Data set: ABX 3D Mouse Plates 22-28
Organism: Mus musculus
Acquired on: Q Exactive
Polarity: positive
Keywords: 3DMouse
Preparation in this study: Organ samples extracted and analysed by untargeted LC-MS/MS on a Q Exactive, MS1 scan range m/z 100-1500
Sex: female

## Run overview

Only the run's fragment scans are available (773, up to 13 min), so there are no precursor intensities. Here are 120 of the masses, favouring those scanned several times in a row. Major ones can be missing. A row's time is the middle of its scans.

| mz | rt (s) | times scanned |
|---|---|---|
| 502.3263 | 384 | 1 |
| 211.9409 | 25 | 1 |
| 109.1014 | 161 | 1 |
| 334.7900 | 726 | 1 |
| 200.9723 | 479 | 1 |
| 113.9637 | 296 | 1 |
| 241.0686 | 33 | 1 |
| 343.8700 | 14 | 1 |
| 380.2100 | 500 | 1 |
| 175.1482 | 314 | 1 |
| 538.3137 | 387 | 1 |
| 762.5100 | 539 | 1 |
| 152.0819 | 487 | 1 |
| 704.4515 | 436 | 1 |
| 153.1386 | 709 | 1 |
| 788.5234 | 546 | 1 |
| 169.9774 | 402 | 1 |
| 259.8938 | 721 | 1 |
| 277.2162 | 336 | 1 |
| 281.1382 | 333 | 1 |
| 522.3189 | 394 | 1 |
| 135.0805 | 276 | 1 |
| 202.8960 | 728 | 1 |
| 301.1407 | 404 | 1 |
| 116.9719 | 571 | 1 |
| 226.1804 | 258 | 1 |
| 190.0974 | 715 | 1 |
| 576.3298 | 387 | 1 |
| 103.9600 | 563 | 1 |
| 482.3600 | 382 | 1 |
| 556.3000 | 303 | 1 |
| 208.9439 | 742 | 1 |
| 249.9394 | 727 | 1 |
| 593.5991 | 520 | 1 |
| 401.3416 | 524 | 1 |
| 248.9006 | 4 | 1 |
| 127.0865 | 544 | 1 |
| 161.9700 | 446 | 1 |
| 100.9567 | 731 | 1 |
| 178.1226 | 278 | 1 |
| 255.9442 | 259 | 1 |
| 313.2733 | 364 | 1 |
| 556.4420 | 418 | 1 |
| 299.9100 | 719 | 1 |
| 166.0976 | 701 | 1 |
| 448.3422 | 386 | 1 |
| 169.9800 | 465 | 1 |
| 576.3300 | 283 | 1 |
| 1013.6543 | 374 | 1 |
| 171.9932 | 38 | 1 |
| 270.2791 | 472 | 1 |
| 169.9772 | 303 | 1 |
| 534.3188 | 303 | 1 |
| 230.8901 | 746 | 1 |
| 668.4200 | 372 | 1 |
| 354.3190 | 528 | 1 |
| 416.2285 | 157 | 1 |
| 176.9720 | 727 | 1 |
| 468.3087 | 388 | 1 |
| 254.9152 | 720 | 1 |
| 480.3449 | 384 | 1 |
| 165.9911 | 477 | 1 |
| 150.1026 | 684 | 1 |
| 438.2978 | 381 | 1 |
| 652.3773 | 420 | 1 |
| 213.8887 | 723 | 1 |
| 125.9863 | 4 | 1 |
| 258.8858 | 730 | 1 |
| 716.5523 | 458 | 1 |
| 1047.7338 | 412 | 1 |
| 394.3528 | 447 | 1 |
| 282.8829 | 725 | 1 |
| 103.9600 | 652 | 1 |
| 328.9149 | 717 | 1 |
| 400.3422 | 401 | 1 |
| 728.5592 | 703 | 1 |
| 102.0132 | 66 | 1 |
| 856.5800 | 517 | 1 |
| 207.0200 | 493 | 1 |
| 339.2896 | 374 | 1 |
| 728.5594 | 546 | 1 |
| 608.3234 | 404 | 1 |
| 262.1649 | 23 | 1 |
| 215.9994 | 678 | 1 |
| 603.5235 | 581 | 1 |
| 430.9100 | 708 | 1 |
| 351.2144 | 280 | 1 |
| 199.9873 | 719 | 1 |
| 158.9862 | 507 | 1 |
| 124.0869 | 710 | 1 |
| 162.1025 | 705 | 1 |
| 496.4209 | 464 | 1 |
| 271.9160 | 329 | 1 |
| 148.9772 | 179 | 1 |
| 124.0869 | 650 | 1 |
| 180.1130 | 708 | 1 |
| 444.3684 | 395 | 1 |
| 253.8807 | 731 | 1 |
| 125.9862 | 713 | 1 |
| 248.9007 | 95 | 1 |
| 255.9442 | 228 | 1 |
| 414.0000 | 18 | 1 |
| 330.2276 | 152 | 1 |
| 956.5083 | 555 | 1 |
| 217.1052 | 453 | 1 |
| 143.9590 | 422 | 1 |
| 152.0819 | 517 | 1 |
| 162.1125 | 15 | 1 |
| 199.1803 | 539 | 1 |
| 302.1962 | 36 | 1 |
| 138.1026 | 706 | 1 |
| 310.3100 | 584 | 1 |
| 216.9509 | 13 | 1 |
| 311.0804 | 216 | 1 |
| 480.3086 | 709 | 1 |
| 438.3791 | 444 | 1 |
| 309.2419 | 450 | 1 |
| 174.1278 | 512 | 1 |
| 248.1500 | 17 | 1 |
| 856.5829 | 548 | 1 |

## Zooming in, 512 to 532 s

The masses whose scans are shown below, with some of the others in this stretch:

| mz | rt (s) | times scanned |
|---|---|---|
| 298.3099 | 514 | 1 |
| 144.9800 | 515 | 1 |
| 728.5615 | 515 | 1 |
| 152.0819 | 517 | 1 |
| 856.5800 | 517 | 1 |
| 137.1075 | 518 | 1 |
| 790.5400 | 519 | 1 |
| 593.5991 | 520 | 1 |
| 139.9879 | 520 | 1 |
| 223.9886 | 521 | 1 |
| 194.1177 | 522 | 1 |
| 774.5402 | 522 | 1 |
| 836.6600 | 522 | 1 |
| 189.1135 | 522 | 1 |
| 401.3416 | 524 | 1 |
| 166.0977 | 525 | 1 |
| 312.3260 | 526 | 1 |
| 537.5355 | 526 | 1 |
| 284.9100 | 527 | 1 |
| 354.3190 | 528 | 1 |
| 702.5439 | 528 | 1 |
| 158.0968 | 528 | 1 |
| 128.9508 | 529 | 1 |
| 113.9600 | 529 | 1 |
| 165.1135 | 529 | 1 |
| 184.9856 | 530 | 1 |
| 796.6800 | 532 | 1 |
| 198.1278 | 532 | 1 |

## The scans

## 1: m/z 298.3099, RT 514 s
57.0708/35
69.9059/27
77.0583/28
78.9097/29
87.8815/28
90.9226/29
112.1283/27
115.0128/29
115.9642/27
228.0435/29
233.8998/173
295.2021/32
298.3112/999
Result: Ion formula C19H40NO+; adduct and structure open. A better scan would help confirm this.

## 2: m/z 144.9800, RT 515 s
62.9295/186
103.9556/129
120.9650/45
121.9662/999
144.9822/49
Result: Likely inorganic or metal-containing ion. Confidence 0.80.

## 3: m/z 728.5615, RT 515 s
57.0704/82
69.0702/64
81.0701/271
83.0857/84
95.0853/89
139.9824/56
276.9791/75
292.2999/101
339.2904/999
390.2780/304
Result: C41H79NO7P+; most likely C41H78NO7P as [M+H]+. No structure assigned. A better scan would help confirm this. Confidence 0.71.
Fragment ions:
390.2780 C20H41NO4P+
339.2904 C21H39O3+
292.2999 C20H38N+
95.0853 C7H11+
83.0857 C6H11+
81.0701 C6H9+
69.0702 C5H9+
57.0704 C4H9+

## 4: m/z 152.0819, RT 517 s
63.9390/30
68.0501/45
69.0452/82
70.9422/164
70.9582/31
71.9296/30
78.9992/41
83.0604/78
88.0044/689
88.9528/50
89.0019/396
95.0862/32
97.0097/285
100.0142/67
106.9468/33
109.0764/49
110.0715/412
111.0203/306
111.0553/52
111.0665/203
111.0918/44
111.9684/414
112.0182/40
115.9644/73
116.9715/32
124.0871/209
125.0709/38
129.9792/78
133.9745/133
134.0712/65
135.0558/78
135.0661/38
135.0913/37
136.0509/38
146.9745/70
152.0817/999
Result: Best ion formula, uncertain: C7H10N3O+.

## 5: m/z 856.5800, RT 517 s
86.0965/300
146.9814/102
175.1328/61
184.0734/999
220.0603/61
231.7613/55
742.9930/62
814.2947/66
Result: Best ion formula, uncertain: C48H84NNaO8P+. Confidence 0.52.
Fragment ions:
220.0603 C11H10NO4+
175.1328 C9H19O3+
146.9814 C2H5NaO4P+
86.0965 C5H12N+

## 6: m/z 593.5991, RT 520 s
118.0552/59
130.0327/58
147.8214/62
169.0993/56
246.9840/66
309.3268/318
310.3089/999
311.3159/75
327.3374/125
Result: Best ion formula, uncertain: C38H77N2O2+. The call may need more than this one scan.

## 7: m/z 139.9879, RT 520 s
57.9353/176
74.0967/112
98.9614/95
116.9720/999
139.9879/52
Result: Likely inorganic or metal-containing ion. A better scan would help confirm this. Confidence 0.78.

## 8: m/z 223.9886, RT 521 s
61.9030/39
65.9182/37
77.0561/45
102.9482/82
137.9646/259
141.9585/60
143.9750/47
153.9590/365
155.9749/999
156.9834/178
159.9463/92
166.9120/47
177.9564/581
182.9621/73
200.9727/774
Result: Likely inorganic or metal-containing ion. Confidence 0.80.

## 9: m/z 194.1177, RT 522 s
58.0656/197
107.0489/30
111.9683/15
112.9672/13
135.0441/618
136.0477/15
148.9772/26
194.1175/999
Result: [M]+ of C11H16NO2; best candidate, uncertain: (4-carboxyphenyl)methyl-trimethylazanium, C[N+](C)(C)Cc1ccc(C(=O)O)cc1. Confidence 0.58.
Structure candidates for C11H16NO2 [M]+, most likely first:
(4-carboxyphenyl)methyl-trimethylazanium, C[N+](C)(C)Cc1ccc(C(=O)O)cc1 (0.58)
(3-carboxyphenyl)methyl-trimethylazanium, C[N+](C)(C)Cc1cccc(C(=O)O)c1 (0.06)
not listed (0.36)
Fragment ions:
194.1175 precursor
135.0441 C8H7O2+ (C3H9N lost)
107.0489 C7H7O+ (C4H9NO lost)
58.0656 C3H8N+

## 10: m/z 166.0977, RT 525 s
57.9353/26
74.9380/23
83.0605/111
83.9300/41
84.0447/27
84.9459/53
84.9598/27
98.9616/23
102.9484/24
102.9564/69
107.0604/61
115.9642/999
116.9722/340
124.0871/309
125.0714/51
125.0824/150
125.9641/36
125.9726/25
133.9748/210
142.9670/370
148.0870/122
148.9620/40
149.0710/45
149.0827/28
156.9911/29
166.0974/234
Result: Best ion formula, uncertain: C8H12N3O+. A better scan would help confirm this. Some main peaks are unassigned, so the spectrum may be mixed.

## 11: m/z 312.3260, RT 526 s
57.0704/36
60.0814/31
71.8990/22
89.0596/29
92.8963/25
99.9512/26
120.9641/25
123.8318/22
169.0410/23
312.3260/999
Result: Best ion formula, uncertain: C20H42NO+.

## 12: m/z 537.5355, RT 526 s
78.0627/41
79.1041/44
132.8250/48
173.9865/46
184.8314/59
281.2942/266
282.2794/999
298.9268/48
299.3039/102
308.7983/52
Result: Tentatively N-[2-(hexadecanoylamino)ethyl]hexadecanamide, CCCCCCCCCCCCCCCC(=O)NCCNC(=O)CCCCCCCCCCCCCCC or a related isomer (C34H68N2O2, [M+H]+). A better scan would help confirm this. Confidence 0.62.
Fragment ions:
282.2794 C18H36NO+

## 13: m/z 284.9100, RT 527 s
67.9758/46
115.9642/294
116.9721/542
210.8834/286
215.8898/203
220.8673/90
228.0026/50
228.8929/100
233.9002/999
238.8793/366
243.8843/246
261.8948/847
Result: Likely inorganic or metal-containing ion. Confidence 0.80.

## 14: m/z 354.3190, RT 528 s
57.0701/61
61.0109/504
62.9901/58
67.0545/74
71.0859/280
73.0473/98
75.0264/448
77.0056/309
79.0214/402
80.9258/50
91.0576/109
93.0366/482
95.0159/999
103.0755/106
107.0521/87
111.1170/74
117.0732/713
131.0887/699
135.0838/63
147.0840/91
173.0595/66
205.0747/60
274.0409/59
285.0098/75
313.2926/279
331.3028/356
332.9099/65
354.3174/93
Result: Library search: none. No formula scored well. Low-mass fragments fit 111.1170 C8H15+, 103.0755 C5H11O2+, 71.0859 C5H11+, 67.0545 C5H7+, 57.0701 C4H9+.

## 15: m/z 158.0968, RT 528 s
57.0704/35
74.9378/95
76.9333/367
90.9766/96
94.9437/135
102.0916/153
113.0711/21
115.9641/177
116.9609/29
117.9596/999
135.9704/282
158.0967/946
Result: Likely inorganic or metal-containing ion. Confidence 0.80.

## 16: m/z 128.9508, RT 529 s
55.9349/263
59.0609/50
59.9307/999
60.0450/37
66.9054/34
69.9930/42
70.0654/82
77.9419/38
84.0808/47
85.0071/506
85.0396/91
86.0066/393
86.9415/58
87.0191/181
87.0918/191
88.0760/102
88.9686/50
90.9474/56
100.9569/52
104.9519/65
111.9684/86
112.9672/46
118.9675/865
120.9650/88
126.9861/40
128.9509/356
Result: Likely inorganic or metal-containing ion. Confidence 0.80.

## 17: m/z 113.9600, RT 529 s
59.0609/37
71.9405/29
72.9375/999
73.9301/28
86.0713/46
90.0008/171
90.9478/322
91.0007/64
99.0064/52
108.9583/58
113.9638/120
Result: Likely inorganic or metal-containing ion. Confidence 0.80.

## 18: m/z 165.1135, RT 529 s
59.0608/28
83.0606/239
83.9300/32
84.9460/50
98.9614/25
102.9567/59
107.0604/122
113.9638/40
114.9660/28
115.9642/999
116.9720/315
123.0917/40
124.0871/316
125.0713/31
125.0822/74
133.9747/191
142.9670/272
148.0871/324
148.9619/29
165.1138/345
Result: Best ion formula, uncertain: C8H13N4+. Some main peaks are unassigned, so the spectrum may be mixed.

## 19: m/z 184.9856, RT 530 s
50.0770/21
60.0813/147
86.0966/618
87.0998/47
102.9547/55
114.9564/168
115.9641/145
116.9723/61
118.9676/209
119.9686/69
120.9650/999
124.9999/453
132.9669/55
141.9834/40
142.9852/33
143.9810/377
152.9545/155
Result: Likely inorganic or metal-containing ion. Confidence 0.80.

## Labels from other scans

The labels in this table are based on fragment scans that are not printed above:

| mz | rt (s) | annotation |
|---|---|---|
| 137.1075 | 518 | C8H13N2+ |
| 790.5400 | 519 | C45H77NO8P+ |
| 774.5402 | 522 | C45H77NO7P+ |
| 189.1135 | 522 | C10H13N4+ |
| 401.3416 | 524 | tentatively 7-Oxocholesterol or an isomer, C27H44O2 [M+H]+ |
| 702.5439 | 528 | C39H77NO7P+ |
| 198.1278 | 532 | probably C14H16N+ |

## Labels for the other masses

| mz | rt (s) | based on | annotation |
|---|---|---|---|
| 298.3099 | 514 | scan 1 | probably C19H40NO+ |
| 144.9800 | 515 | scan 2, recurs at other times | probably an inorganic or metal-containing ion (perhaps background, or a peak's tail) |
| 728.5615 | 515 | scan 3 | probably C41H78NO7P [M+H]+ |
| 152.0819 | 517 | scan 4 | tentatively C7H10N3O+ |
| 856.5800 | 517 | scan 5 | tentatively C48H84NNaO8P+ |
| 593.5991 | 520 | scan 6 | tentatively C38H77N2O2+ |
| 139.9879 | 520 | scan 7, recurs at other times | probably an inorganic or metal-containing ion (perhaps background, or a peak's tail) |
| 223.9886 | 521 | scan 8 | probably an inorganic or metal-containing ion |
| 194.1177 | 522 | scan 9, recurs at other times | tentatively (4-carboxyphenyl)methyl-trimethylazanium, C11H16NO2 [M]+, usually a lab contaminant (perhaps background, or a peak's tail) |
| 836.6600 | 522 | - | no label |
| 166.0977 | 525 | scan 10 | tentatively C8H12N3O+ (the spectrum may be mixed) |
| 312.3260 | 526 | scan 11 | tentatively C20H42NO+ |
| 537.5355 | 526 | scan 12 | tentatively N-[2-(hexadecanoylamino)ethyl]hexadecanamide or an isomer, C34H68N2O2 [M+H]+, usually a lab contaminant |
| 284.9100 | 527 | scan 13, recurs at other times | probably an inorganic or metal-containing ion (perhaps background, or a peak's tail) |
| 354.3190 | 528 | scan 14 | no label |
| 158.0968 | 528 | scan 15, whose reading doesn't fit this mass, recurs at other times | no label (perhaps background, or a peak's tail) |
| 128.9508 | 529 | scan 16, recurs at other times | probably an inorganic or metal-containing ion (perhaps background, or a peak's tail) |
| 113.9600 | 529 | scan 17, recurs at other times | probably an inorganic or metal-containing ion (perhaps background, or a peak's tail) |
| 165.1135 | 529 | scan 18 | tentatively C8H13N4+ (the spectrum may be mixed) |
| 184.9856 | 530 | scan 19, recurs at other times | probably an inorganic or metal-containing ion (perhaps background, or a peak's tail) |
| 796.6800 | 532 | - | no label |